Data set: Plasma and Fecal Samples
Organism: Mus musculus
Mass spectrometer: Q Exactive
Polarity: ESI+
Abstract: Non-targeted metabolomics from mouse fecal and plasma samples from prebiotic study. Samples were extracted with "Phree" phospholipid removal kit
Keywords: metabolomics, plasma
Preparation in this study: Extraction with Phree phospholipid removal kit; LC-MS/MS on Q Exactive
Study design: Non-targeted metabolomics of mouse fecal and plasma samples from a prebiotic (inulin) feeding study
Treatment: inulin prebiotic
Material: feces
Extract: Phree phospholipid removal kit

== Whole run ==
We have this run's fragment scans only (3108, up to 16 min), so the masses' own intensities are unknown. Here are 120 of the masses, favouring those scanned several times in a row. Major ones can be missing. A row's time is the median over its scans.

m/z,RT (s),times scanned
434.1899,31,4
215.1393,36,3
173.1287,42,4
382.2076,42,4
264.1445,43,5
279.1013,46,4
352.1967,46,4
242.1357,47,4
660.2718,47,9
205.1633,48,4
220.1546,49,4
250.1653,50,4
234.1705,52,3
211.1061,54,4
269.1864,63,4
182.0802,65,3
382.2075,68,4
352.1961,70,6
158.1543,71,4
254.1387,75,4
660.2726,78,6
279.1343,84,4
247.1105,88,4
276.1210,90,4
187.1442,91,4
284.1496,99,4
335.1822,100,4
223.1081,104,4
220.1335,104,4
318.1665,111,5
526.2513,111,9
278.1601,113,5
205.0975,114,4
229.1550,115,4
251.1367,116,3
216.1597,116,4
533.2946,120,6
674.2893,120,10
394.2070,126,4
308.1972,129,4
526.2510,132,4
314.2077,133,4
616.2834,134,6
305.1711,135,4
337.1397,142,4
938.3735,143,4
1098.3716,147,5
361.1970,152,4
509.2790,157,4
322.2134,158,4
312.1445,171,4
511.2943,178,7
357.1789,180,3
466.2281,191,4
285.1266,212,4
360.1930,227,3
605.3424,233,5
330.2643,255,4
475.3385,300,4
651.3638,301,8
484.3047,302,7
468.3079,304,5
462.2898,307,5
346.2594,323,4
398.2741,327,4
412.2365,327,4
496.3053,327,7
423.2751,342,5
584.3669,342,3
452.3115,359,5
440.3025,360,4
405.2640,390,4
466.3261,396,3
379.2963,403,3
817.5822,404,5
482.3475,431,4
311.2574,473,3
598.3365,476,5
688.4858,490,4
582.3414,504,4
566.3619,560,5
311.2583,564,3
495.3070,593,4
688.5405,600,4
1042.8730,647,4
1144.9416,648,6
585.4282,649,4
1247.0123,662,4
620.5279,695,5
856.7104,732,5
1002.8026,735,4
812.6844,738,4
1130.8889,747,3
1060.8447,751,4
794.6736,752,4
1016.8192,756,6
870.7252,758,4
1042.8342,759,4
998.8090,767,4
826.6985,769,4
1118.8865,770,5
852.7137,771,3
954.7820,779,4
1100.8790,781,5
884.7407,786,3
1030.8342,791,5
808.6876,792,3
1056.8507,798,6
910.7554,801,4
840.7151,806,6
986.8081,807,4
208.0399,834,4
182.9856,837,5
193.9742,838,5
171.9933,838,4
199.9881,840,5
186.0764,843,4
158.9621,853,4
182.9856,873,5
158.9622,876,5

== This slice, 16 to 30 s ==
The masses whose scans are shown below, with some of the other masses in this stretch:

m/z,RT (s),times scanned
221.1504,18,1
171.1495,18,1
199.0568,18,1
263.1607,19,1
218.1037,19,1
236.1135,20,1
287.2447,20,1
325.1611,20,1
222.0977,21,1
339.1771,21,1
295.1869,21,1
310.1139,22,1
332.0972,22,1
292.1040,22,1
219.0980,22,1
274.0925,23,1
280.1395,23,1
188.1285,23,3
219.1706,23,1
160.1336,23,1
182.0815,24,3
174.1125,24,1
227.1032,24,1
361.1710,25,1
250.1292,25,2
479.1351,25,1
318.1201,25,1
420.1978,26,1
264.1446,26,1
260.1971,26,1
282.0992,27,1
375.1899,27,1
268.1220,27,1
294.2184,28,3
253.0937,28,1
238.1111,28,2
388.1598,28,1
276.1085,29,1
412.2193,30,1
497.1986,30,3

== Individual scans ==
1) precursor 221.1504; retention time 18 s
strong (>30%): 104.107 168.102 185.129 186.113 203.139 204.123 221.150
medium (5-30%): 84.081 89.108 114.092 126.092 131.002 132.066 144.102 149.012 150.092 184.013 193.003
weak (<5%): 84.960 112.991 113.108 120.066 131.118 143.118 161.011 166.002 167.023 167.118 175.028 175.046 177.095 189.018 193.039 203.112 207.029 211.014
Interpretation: Ion C9H21N2O4+, likely [M+H]+ of C9H20N2O4; structure open. Confidence 0.97. Likely class: Organooxygen compounds.
Assigned peaks: m/z 84.081 C5H10N+ (C4H11NO4 lost); m/z 89.108 C4H13N2+ (C5H8O4 lost); m/z 104.107 C5H14NO+ (C4H7NO3 lost); m/z 114.092 C6H12NO+ (C3H9NO3 lost); m/z 126.092 C7H12NO+; m/z 132.066 C5H10NO3+ (C4H11NO lost); m/z 143.118 C7H15N2O+ (C2H6O3 lost); m/z 144.102 C7H14NO2+ (C2H7NO2 lost); m/z 150.092 C9H12NO+; m/z 168.102 C9H14NO2+ (2 H2O + NH3 lost); m/z 185.129 C9H17N2O2+ (2 H2O lost); m/z 186.113 C9H16NO3+ (H2O + NH3 lost); m/z 203.139 C9H19N2O3+ (H2O lost); m/z 204.123 C9H18NO4+ (NH3 lost); m/z 221.150 C9H21N2O4+ precursor
Candidates for C9H20N2O4 [M+H]+, with the chance of each: NCCCCNCC(=O)C(O)C(O)CO (in silico) (8%); 2-(4-aminobutylamino)oxane-3,4,5-triol, NCCCCNC1OCC(O)C(O)C1O (5%); something else (87%)

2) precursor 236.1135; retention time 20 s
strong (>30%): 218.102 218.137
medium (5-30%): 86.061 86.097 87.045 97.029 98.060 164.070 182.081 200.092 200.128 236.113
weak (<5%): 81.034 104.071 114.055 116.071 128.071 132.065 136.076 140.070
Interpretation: Ion C9H18NO6+, likely [M+H]+ of C9H17NO6; structure open. Confidence 0.98. Likely class: Carboxylic acids and derivatives.
Assigned peaks: m/z 86.061 C4H8NO+ (C5H10O5 lost); m/z 86.097 C5H12N+ (C4H6O6 lost); m/z 87.045 C4H7O2+ (C5H11NO4 lost); m/z 97.029 C5H5O2+; m/z 98.060 C5H8NO+ (C4H10O5 lost); m/z 114.055 C5H8NO2+ (C4H10O4 lost); m/z 128.071 C6H10NO2+ (C3H8O4 lost); m/z 132.065 C5H10NO3+ (C4H8O3 lost); m/z 164.070 C9H10NO2+; m/z 182.081 C9H12NO3+ (3 H2O lost); m/z 200.092 C9H14NO4+ (2 H2O lost); m/z 218.102 C9H16NO5+ (H2O lost); m/z 236.113 C9H18NO6+ precursor

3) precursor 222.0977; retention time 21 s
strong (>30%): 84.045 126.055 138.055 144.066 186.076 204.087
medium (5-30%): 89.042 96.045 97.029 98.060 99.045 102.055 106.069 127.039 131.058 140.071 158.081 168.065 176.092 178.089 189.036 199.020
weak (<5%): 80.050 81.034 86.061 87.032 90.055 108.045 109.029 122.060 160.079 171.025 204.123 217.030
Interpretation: Level 3: C8H15NO6 | [M+H]+ | N-acetylglucosamine or isomer | CC(O)=NC1C(O)OC(CO)C(O)C1O The isomer N-Acetyl-D-Mannosamine (CC(=O)NC(C=O)C(O)C(O)C(O)CO) fits about as well. (Organic oxygen compounds / Organooxygen compounds).
Assigned peaks: m/z 80.050 C5H6N+; m/z 81.034 C5H5O+; m/z 84.045 C4H6NO+ (C4H10O5 lost); m/z 96.045 C5H6NO+; m/z 97.029 C5H5O2+; m/z 98.060 C5H8NO+ (C3H8O5 lost); m/z 99.045 C5H7O2+ (C3H9NO4 lost); m/z 108.045 C6H6NO+; m/z 109.029 C6H5O2+; m/z 122.060 C7H8NO+; m/z 126.055 C6H8NO2+; m/z 127.039 C6H7O3+; m/z 138.055 C7H8NO2+; m/z 140.071 C7H10NO2+; m/z 144.066 C6H10NO3+ (C2H6O3 lost); m/z 168.065 C8H10NO3+ (3 H2O lost); m/z 186.076 C8H12NO4+ (2 H2O lost); m/z 204.087 C8H14NO5+ (H2O lost)

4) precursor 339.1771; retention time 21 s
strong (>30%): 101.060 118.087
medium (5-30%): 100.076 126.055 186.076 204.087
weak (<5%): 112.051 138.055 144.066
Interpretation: Formula candidates: C13H27N2O8+, score 0.69. If C13H27N2O8+: peaks explained: 204.087 C8H14NO5+, 186.076 C8H12NO4+, 144.066 C6H10NO3+, 126.055 C6H8NO2+, 118.087 C5H12NO2+, 101.060 C5H9O2+, 100.076 C5H10NO+. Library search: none.

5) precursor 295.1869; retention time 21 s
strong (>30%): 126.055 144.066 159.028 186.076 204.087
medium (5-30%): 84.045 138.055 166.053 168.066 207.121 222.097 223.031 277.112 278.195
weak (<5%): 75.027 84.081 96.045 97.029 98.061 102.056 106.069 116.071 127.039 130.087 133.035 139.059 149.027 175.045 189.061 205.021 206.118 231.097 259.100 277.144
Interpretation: Small ions: 84.045 C4H6NO+. No formula scored well. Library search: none.

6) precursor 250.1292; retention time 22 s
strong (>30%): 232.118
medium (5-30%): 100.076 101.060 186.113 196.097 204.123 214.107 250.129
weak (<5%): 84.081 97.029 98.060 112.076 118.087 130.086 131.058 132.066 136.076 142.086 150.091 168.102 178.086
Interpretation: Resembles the [M+H]+ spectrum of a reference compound (CC(CO)NC(C=O)C(O)C(O)C(O)CO, m/z 238.1285); the precursor differs by +C. (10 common, 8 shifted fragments) Formula C10H19NO6, [M+H]+. The scaffold is a hypothesis.
Assigned peaks: m/z 84.081 C5H10N+ (C5H10O6 lost); m/z 97.029 C5H5O2+; m/z 98.060 C5H8NO+ (C5H12O5 lost); m/z 100.076 C5H10NO+ (C5H10O5 lost); m/z 112.076 C6H10NO+ (C4H10O5 lost); m/z 118.087 C5H12NO2+ (C5H8O4 lost); m/z 130.086 C6H12NO2+ (C4H8O4 lost); m/z 136.076 C8H10NO+; m/z 142.086 C7H12NO2+ (C3H8O4 lost); m/z 150.091 C9H12NO+; m/z 168.102 C9H14NO2+; m/z 178.086 C10H12NO2+; m/z 186.113 C9H16NO3+ (CH2O2 + H2O lost); m/z 196.097 C10H14NO3+ (3 H2O lost); m/z 214.107 C10H16NO4+ (2 H2O lost); m/z 232.118 C10H18NO5+ (H2O lost); m/z 250.129 C10H20NO6+ precursor

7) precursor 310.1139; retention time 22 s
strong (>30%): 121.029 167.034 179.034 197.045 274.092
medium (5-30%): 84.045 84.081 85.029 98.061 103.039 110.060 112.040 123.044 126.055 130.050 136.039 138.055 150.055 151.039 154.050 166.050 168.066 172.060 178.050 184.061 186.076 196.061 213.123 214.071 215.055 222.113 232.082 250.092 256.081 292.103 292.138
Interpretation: C11H19NO9, seen as [M+H]+. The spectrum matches N-acetylneuraminate, CC(O)=NC1C(O)CC(O)(C(=O)O)OC1C(O)C(O)CO (MSI level 2). Ambiguous: Aceneuramic acid (CC(=O)NC(C(O)CC(=O)C(=O)O)C(O)C(O)C(O)CO) fits too. (Organooxygen compounds).
Assigned peaks: m/z 84.045 C4H6NO+; m/z 85.029 C4H5O2+; m/z 103.039 C4H7O3+; m/z 110.060 C6H8NO+; m/z 112.040 C5H6NO2+ (C6H14O7 lost); m/z 121.029 C7H5O2+; m/z 123.044 C7H7O2+; m/z 126.055 C6H8NO2+ (C5H12O7 lost); m/z 130.050 C5H8NO3+ (C6H12O6 lost); m/z 136.039 C7H6NO2+; m/z 138.055 C7H8NO2+; m/z 150.055 C8H8NO2+; m/z 151.039 C8H7O3+; m/z 154.050 C7H8NO3+; m/z 166.050 C8H8NO3+; m/z 167.034 C8H7O4+; m/z 168.066 C8H10NO3+; m/z 172.060 C7H10NO4+ (C4H10O5 lost); m/z 178.050 C9H8NO3+; m/z 179.034 C9H7O4+; m/z 184.061 C8H10NO4+; m/z 186.076 C8H12NO4+ (C3H8O5 lost); m/z 196.061 C9H10NO4+; m/z 197.045 C9H9O5+; m/z 214.071 C9H12NO5+; m/z 215.055 C9H11O6+; m/z 232.082 C9H14NO6+ (C2H6O3 lost); m/z 250.092 C9H16NO7+ (C2H4O2 lost); m/z 256.081 C11H14NO6+ (3 H2O lost); m/z 274.092 C11H16NO7+ (2 H2O lost); m/z 292.103 C11H18NO8+ (H2O lost)

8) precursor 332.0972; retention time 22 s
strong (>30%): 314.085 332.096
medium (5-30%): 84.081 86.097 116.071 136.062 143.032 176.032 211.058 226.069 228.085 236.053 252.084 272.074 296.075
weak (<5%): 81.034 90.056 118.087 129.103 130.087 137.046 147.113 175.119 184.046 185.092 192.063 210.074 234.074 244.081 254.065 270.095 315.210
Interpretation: [M+Na]+ of C11H19NO9. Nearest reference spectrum N-acetylneuraminate, CC(O)=NC1C(O)CC(O)(C(=O)O)OC1C(O)C(O)CO; the fit is partial, so an isomer is as likely. Belongs to Organic oxygen compounds / Organooxygen compounds.
Assigned peaks: m/z 143.032 C4H8NaO4+ (C7H11NO5 lost); m/z 192.063 C8H11NNaO3+ (C3H8O6 lost); m/z 210.074 C8H13NNaO4+ (C3H6O5 lost); m/z 211.058 C8H12NaO5+ (C3H7NO4 lost); m/z 226.069 C8H13NNaO5+ (C3H6O4 lost); m/z 228.085 C8H15NNaO5+ (C3H4O4 lost); m/z 244.081 C8H15NNaO6+ (C3H4O3 lost); m/z 252.084 C10H15NNaO5+ (CH4O4 lost); m/z 254.065 C9H13NNaO6+ (C2H6O3 lost); m/z 270.095 C10H17NNaO6+ (CH2O3 lost); m/z 272.074 C9H15NNaO7+ (C2H4O2 lost); m/z 314.085 C11H17NNaO8+ (H2O lost); m/z 332.096 C11H19NNaO9+ precursor

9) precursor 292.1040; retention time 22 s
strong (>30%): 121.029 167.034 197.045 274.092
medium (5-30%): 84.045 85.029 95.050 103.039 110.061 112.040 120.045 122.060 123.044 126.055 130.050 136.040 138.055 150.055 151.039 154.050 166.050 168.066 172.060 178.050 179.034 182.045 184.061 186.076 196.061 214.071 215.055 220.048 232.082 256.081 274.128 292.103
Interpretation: Comes out with scan 7, and together they fit one molecule, C11H19NO9, as [M+H]+ there and [M+H-H2O]+ here. So this ion is probably C11H18NO8+.
Assigned peaks: m/z 84.045 C4H6NO+; m/z 85.029 C4H5O2+; m/z 95.050 C6H7O+ (C5H11NO7 lost); m/z 103.039 C4H7O3+ (C7H11NO5 lost); m/z 110.061 C6H8NO+ (C5H10O7 lost); m/z 112.040 C5H6NO2+ (C6H12O6 lost); m/z 120.045 C7H6NO+; m/z 121.029 C7H5O2+; m/z 122.060 C7H8NO+ (C4H10O7 lost); m/z 123.044 C7H7O2+ (C4H11NO6 lost); m/z 126.055 C6H8NO2+ (C5H10O6 lost); m/z 130.050 C5H8NO3+ (C6H10O5 lost); m/z 136.040 C7H6NO2+; m/z 138.055 C7H8NO2+ (C4H10O6 lost); m/z 150.055 C8H8NO2+; m/z 151.039 C8H7O3+; m/z 154.050 C7H8NO3+ (C4H10O5 lost); m/z 166.050 C8H8NO3+; m/z 167.034 C8H7O4+; m/z 168.066 C8H10NO3+ (C3H8O5 lost); m/z 172.060 C7H10NO4+ (C4H8O4 lost); m/z 178.050 C9H8NO3+; m/z 179.034 C9H7O4+; m/z 182.045 C8H8NO4+; m/z 184.061 C8H10NO4+ (C3H8O4 lost); m/z 186.076 C8H12NO4+ (C3H6O4 lost); m/z 196.061 C9H10NO4+; m/z 197.045 C9H9O5+; m/z 214.071 C9H12NO5+ (C2H6O3 lost); m/z 215.055 C9H11O6+ (C2H7NO2 lost); m/z 232.082 C9H14NO6+ (C2H4O2 lost); m/z 256.081 C11H14NO6+ (2 H2O lost); m/z 274.092 C11H16NO7+ (H2O lost); m/z 292.103 C11H18NO8+ precursor

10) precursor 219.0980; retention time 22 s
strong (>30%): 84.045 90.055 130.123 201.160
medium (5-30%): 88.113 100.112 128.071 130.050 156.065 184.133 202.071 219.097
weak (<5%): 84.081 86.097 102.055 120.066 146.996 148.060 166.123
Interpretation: Composition C8H15N2O5+; not identified further. Confidence 0.98. Likely class: Carboxylic acids and derivatives.
Assigned peaks: m/z 84.045 C4H6NO+ (C4H9NO4 lost); m/z 88.113 C5H14N+ (C3HNO5 lost); m/z 90.055 C3H8NO2+ (C5H7NO3 lost); m/z 100.112 C6H14N+ (C2HNO5 lost); m/z 128.071 C6H10NO2+ (C2H5NO3 lost); m/z 130.050 C5H8NO3+ (C3H7NO2 lost); m/z 156.065 C7H10NO3+ (CH5NO2 lost); m/z 202.071 C8H12NO5+ (NH3 lost); m/z 219.097 C8H15N2O5+ precursor

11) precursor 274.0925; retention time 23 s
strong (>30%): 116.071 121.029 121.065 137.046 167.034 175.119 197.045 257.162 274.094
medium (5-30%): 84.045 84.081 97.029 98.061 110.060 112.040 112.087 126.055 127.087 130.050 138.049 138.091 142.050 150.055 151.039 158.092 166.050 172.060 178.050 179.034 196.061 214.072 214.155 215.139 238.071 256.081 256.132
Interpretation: Comes out with scan 7, and together they fit one molecule, C11H19NO9, as [M+H]+ there and [M+H-2H2O]+ here. That would make the ion C11H16NO7+.
Assigned peaks: m/z 84.045 C4H6NO+ (C7H10O6 lost); m/z 84.081 C5H10N+ (C6H6O7 lost); m/z 97.029 C5H5O2+ (C6H11NO5 lost); m/z 98.061 C5H8NO+ (C6H8O6 lost); m/z 110.060 C6H8NO+ (C5H8O6 lost); m/z 112.040 C5H6NO2+ (C6H10O5 lost); m/z 116.071 C5H10NO2+ (C6H6O5 lost); m/z 121.029 C7H5O2+ (C4H11NO5 lost); m/z 121.065 C8H9O+ (C3H7NO6 lost); m/z 126.055 C6H8NO2+ (C5H8O5 lost); m/z 130.050 C5H8NO3+ (C6H8O4 lost); m/z 138.091 C8H12NO+ (C3H4O6 lost); m/z 142.050 C6H8NO3+ (C5H8O4 lost); m/z 150.055 C8H8NO2+ (C3H8O5 lost); m/z 151.039 C8H7O3+ (C3H9NO4 lost); m/z 166.050 C8H8NO3+ (C3H8O4 lost); m/z 167.034 C8H7O4+ (C3H9NO3 lost); m/z 172.060 C7H10NO4+ (C4H6O3 lost); m/z 178.050 C9H8NO3+; m/z 179.034 C9H7O4+; m/z 196.061 C9H10NO4+ (C2H6O3 lost); m/z 197.045 C9H9O5+ (C2H7NO2 lost); m/z 214.072 C9H12NO5+ (C2H4O2 lost); m/z 238.071 C11H12NO5+ (2 H2O lost); m/z 256.081 C11H14NO6+ (H2O lost); m/z 274.094 C11H16NO7+ precursor
Candidates for C11H17NO8 [M+H-H2O]+, with the chance of each: 5-N-Acetyl-2-deoxy-2,3-didehydro-neuraminic acid, CC(=O)NC1C(O)C=C(C(=O)O)OC1C(O)C(O)CO (47%); something else (53%)

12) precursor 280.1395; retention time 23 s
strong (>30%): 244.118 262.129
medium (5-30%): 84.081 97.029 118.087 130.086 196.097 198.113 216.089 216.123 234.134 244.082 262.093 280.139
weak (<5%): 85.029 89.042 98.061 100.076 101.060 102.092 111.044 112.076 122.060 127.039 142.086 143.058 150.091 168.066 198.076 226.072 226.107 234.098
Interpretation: Ion C11H22NO7+, likely [M+H]+ of C11H21NO7; structure open. Confidence 0.95. Likely class: Carboxylic acids and derivatives.
Assigned peaks: m/z 84.081 C5H10N+ (C6H12O7 lost); m/z 97.029 C5H5O2+; m/z 111.044 C6H7O2+; m/z 112.076 C6H10NO+ (C5H12O6 lost); m/z 118.087 C5H12NO2+ (C6H10O5 lost); m/z 127.039 C6H7O3+; m/z 130.086 C6H12NO2+ (C5H10O5 lost); m/z 196.097 C10H14NO3+; m/z 198.113 C10H16NO3+; m/z 216.123 C10H18NO4+ (CH2O2 + H2O lost); m/z 234.134 C10H20NO5+ (CH2O2 lost); m/z 244.118 C11H18NO5+ (2 H2O lost); m/z 262.129 C11H20NO6+ (H2O lost); m/z 280.139 C11H22NO7+ precursor
Candidates for C11H21NO7 [M+H]+, with the chance of each: N-(1-Deoxy-1-fructosyl)valine, CC(C)C(NCC1(O)OC(CO)C(O)C1O)C(=O)O (15%); CC(C)C(NCC(=O)C(O)C(O)C(O)CO)C(=O)O (8%); N-(1-deoxy-fructopyranos-1-yl)-valine betaine, CC(C)C(NCC1(O)OCC(O)C(O)C1O)C(=O)O (7%); something else (70%)

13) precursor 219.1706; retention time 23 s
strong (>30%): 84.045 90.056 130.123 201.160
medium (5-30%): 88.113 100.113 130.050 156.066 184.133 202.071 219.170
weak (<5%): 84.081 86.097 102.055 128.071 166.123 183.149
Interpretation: Ion C10H23N2O3+, likely [M+H]+ of C10H22N2O3; structure open. Confidence 0.92.
Assigned peaks: m/z 84.045 C4H6NO+; m/z 86.097 C5H12N+ (C5H11NO3 lost); m/z 88.113 C5H14N+ (C5H9NO3 lost); m/z 90.056 C3H8NO2+ (C7H15NO lost); m/z 100.113 C6H14N+ (C4H9NO3 lost); m/z 130.123 C7H16NO+ (C3H7NO2 lost); m/z 166.123 C10H16NO+ (2 H2O + NH3 lost); m/z 184.133 C10H18NO2+ (H2O + NH3 lost); m/z 201.160 C10H21N2O2+ (H2O lost); m/z 219.170 C10H23N2O3+ precursor

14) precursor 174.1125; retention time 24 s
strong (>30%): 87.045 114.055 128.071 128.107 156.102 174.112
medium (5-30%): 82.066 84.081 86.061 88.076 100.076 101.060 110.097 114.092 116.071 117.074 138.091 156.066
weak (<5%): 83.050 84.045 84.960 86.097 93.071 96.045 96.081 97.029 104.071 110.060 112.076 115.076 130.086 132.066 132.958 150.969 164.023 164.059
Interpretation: Ion C8H16NO3+, likely [M+H]+ of C8H15NO3; structure open. Confidence 0.89. Likely class: Carboxylic acids and derivatives.
Assigned peaks: m/z 82.066 C5H8N+ (C3H8O3 lost); m/z 83.050 C5H7O+ (C3H9NO2 lost); m/z 84.045 C4H6NO+ (C4H10O2 lost); m/z 84.081 C5H10N+ (C3H6O3 lost); m/z 86.061 C4H8NO+ (C4H8O2 lost); m/z 86.097 C5H12N+ (C3H4O3 lost); m/z 87.045 C4H7O2+ (C4H9NO lost); m/z 88.076 C4H10NO+ (C4H6O2 lost); m/z 96.045 C5H6NO+; m/z 96.081 C6H10N+ (C2H6O3 lost); m/z 97.029 C5H5O2+; m/z 100.076 C5H10NO+ (C3H6O2 lost); m/z 101.060 C5H9O2+ (C3H7NO lost); m/z 110.060 C6H8NO+; m/z 110.097 C7H12N+ (CH2O2 + H2O lost); m/z 112.076 C6H10NO+ (C2H6O2 lost); m/z 114.055 C5H8NO2+ (C3H8O lost); m/z 114.092 C6H12NO+ (C2H4O2 lost); m/z 115.076 C6H11O2+ (C2H5NO lost); m/z 116.071 C5H10NO2+ (C3H6O lost); m/z 128.071 C6H10NO2+ (C2H6O lost); m/z 128.107 C7H14NO+ (CH2O2 lost); m/z 132.066 C5H10NO3+ (C3H6 lost); m/z 138.091 C8H12NO+ (2 H2O lost); m/z 156.102 C8H14NO2+ (H2O lost); m/z 174.112 C8H16NO3+ precursor

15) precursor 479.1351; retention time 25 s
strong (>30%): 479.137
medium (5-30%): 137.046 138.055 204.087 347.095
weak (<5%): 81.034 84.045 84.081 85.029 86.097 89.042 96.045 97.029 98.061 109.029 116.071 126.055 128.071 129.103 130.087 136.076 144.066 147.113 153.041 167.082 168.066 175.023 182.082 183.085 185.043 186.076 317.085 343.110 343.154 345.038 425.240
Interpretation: Small ions: 144.066 C6H10NO3+, 138.055 C7H8NO2+, 137.046 C5H5N4O+, 136.076 C8H10NO+, 130.087 C6H12NO2+, 129.103 C6H13N2O+, 126.055 C6H8NO2+, 116.071 C5H10NO2+, 86.097 C5H12N+, 85.029 C4H5O2+, 84.081 C5H10N+, 84.045 C4H6NO+. Often a marker: 84.081 (lysine or pipecolate immonium); isomers are possible. No formula scored well. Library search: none.

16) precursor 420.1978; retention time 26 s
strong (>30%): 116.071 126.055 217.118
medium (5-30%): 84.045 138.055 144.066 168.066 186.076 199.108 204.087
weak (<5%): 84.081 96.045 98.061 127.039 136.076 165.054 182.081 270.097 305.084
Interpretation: Ion C17H30N3O9+, likely [M+H]+ of C17H29N3O9; structure open. Confidence 0.99. Likely class: Organooxygen compounds.
Assigned peaks: m/z 84.045 C4H6NO+; m/z 116.071 C5H10NO2+; m/z 126.055 C6H8NO2+; m/z 138.055 C7H8NO2+; m/z 144.066 C6H10NO3+; m/z 168.066 C8H10NO3+; m/z 186.076 C8H12NO4+; m/z 199.108 C9H15N2O3+; m/z 204.087 C8H14NO5+; m/z 217.118 C9H17N2O4+
Candidates for C17H29N3O9 [M+H]+, with the chance of each: CC(=O)NC1C(OC(C)C(N)C(=O)N2CCCC2C(=O)O)OC(CO)C(O)C1O (in silico) (20%); something else (80%)

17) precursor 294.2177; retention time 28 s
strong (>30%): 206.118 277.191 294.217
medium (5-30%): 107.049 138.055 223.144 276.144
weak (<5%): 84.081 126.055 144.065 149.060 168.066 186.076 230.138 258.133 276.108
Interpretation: Tentative composition C16H28N3O2+. Confidence 0.64.
Assigned peaks: m/z 107.049 C7H7O+ (C9H21N3O lost); m/z 138.055 C7H8NO2+ (C9H20N2 lost); m/z 149.060 C9H9O2+ (C7H19N3 lost); m/z 206.118 C12H16NO2+ (C4H12N2 lost); m/z 223.144 C12H19N2O2+ (C4H9N lost); m/z 277.191 C16H25N2O2+ (NH3 lost); m/z 294.217 C16H28N3O2+ precursor
Candidates for C16H27N3O2 [M+H]+, with the chance of each: NCCCCNCCCNC(=O)CCc1ccc(O)cc1 (in silico) (15%); something else (85%)

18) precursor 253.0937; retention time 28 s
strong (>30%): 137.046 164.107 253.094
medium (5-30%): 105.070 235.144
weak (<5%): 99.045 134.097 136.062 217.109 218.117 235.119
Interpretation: Ion C10H13N4O4+, likely [M+H]+ of C10H12N4O4; structure open. Confidence 0.96.
Assigned peaks: m/z 105.070 C8H9+ (C2H4N4O4 lost); m/z 134.097 C9H12N+ (CHN3O4 lost); m/z 137.046 C5H5N4O+ (C5H8O3 lost); m/z 253.094 C10H13N4O4+ precursor
Candidates for C10H12N4O4 [M+H]+, with the chance of each: Deoxyinosine, O=c1[nH]cnc2c1ncn2C1CC(O)C(CO)O1 (19%); something else (81%)

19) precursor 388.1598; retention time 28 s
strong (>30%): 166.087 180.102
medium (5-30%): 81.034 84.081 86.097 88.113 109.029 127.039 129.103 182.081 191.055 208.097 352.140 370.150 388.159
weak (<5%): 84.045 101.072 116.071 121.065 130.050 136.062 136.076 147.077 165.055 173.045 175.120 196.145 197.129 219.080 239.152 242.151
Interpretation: Composition C17H26NO9+; not identified further. Confidence 0.97.
Assigned peaks: m/z 81.034 C5H5O+; m/z 84.081 C5H10N+; m/z 86.097 C5H12N+; m/z 88.113 C5H14N+; m/z 109.029 C6H5O2+; m/z 116.071 C5H10NO2+; m/z 127.039 C6H7O3+; m/z 166.087 C9H12NO2+; m/z 180.102 C10H14NO2+; m/z 182.081 C9H12NO3+; m/z 191.055 C7H11O6+ (C10H15NO3 lost); m/z 208.097 C11H14NO3+ (C6H12O6 lost); m/z 352.140 C17H22NO7+ (2 H2O lost); m/z 370.150 C17H24NO8+ (H2O lost); m/z 388.159 C17H26NO9+ precursor

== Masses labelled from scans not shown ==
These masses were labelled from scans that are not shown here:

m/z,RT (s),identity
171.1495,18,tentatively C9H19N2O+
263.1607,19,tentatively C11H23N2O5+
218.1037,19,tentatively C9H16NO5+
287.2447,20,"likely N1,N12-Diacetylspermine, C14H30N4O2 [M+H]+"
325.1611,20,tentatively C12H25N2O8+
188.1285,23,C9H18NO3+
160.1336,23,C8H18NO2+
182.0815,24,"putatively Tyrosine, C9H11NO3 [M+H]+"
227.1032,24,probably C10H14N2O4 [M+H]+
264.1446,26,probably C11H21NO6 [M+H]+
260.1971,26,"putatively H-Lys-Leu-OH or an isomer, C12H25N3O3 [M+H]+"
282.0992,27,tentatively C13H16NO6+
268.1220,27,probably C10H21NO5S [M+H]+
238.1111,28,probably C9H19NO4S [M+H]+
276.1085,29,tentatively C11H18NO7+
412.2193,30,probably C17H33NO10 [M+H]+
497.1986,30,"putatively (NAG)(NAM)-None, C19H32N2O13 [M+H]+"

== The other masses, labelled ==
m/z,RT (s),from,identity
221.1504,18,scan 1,probably C9H20N2O4 [M+H]+
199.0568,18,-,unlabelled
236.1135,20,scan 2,probably C9H17NO6 [M+H]+
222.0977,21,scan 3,"tentatively N-acetylglucosamine or an isomer, C8H15NO6 [M+H]+"
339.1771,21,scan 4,unlabelled
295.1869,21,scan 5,unlabelled
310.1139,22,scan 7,"putatively N-acetylneuraminate or an isomer, C11H19NO9 [M+H]+"
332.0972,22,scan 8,"tentatively N-acetylneuraminate or an isomer, C11H19NO9 [M+Na]+"
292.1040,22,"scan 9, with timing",probably [M+H-H2O]+ of the molecule that gives 310.1139 (putatively N-acetylneuraminate or an isomer)
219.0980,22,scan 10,C8H15N2O5+
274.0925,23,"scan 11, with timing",probably [M+H-2H2O]+ of the molecule that gives 310.1139 (putatively N-acetylneuraminate or an isomer)
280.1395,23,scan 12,probably C11H21NO7 [M+H]+
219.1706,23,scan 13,probably C10H22N2O3 [M+H]+
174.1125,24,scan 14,probably C8H15NO3 [M+H]+
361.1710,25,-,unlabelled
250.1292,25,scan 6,probably C10H19NO6 [M+H]+
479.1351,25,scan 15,unlabelled
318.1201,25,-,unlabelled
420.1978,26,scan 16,probably C17H29N3O9 [M+H]+
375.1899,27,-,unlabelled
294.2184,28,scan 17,tentatively C16H28N3O2+
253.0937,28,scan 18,probably C10H12N4O4 [M+H]+
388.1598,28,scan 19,C17H26NO9+

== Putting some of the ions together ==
- At 22 s, 3 masses probably come from one molecule, putatively N-acetylneuraminate or an isomer (C11H19NO9): 310.1139 [M+H]+, 292.1040 [M+H-H2O]+ and 274.0925 [M+H-2H2O]+.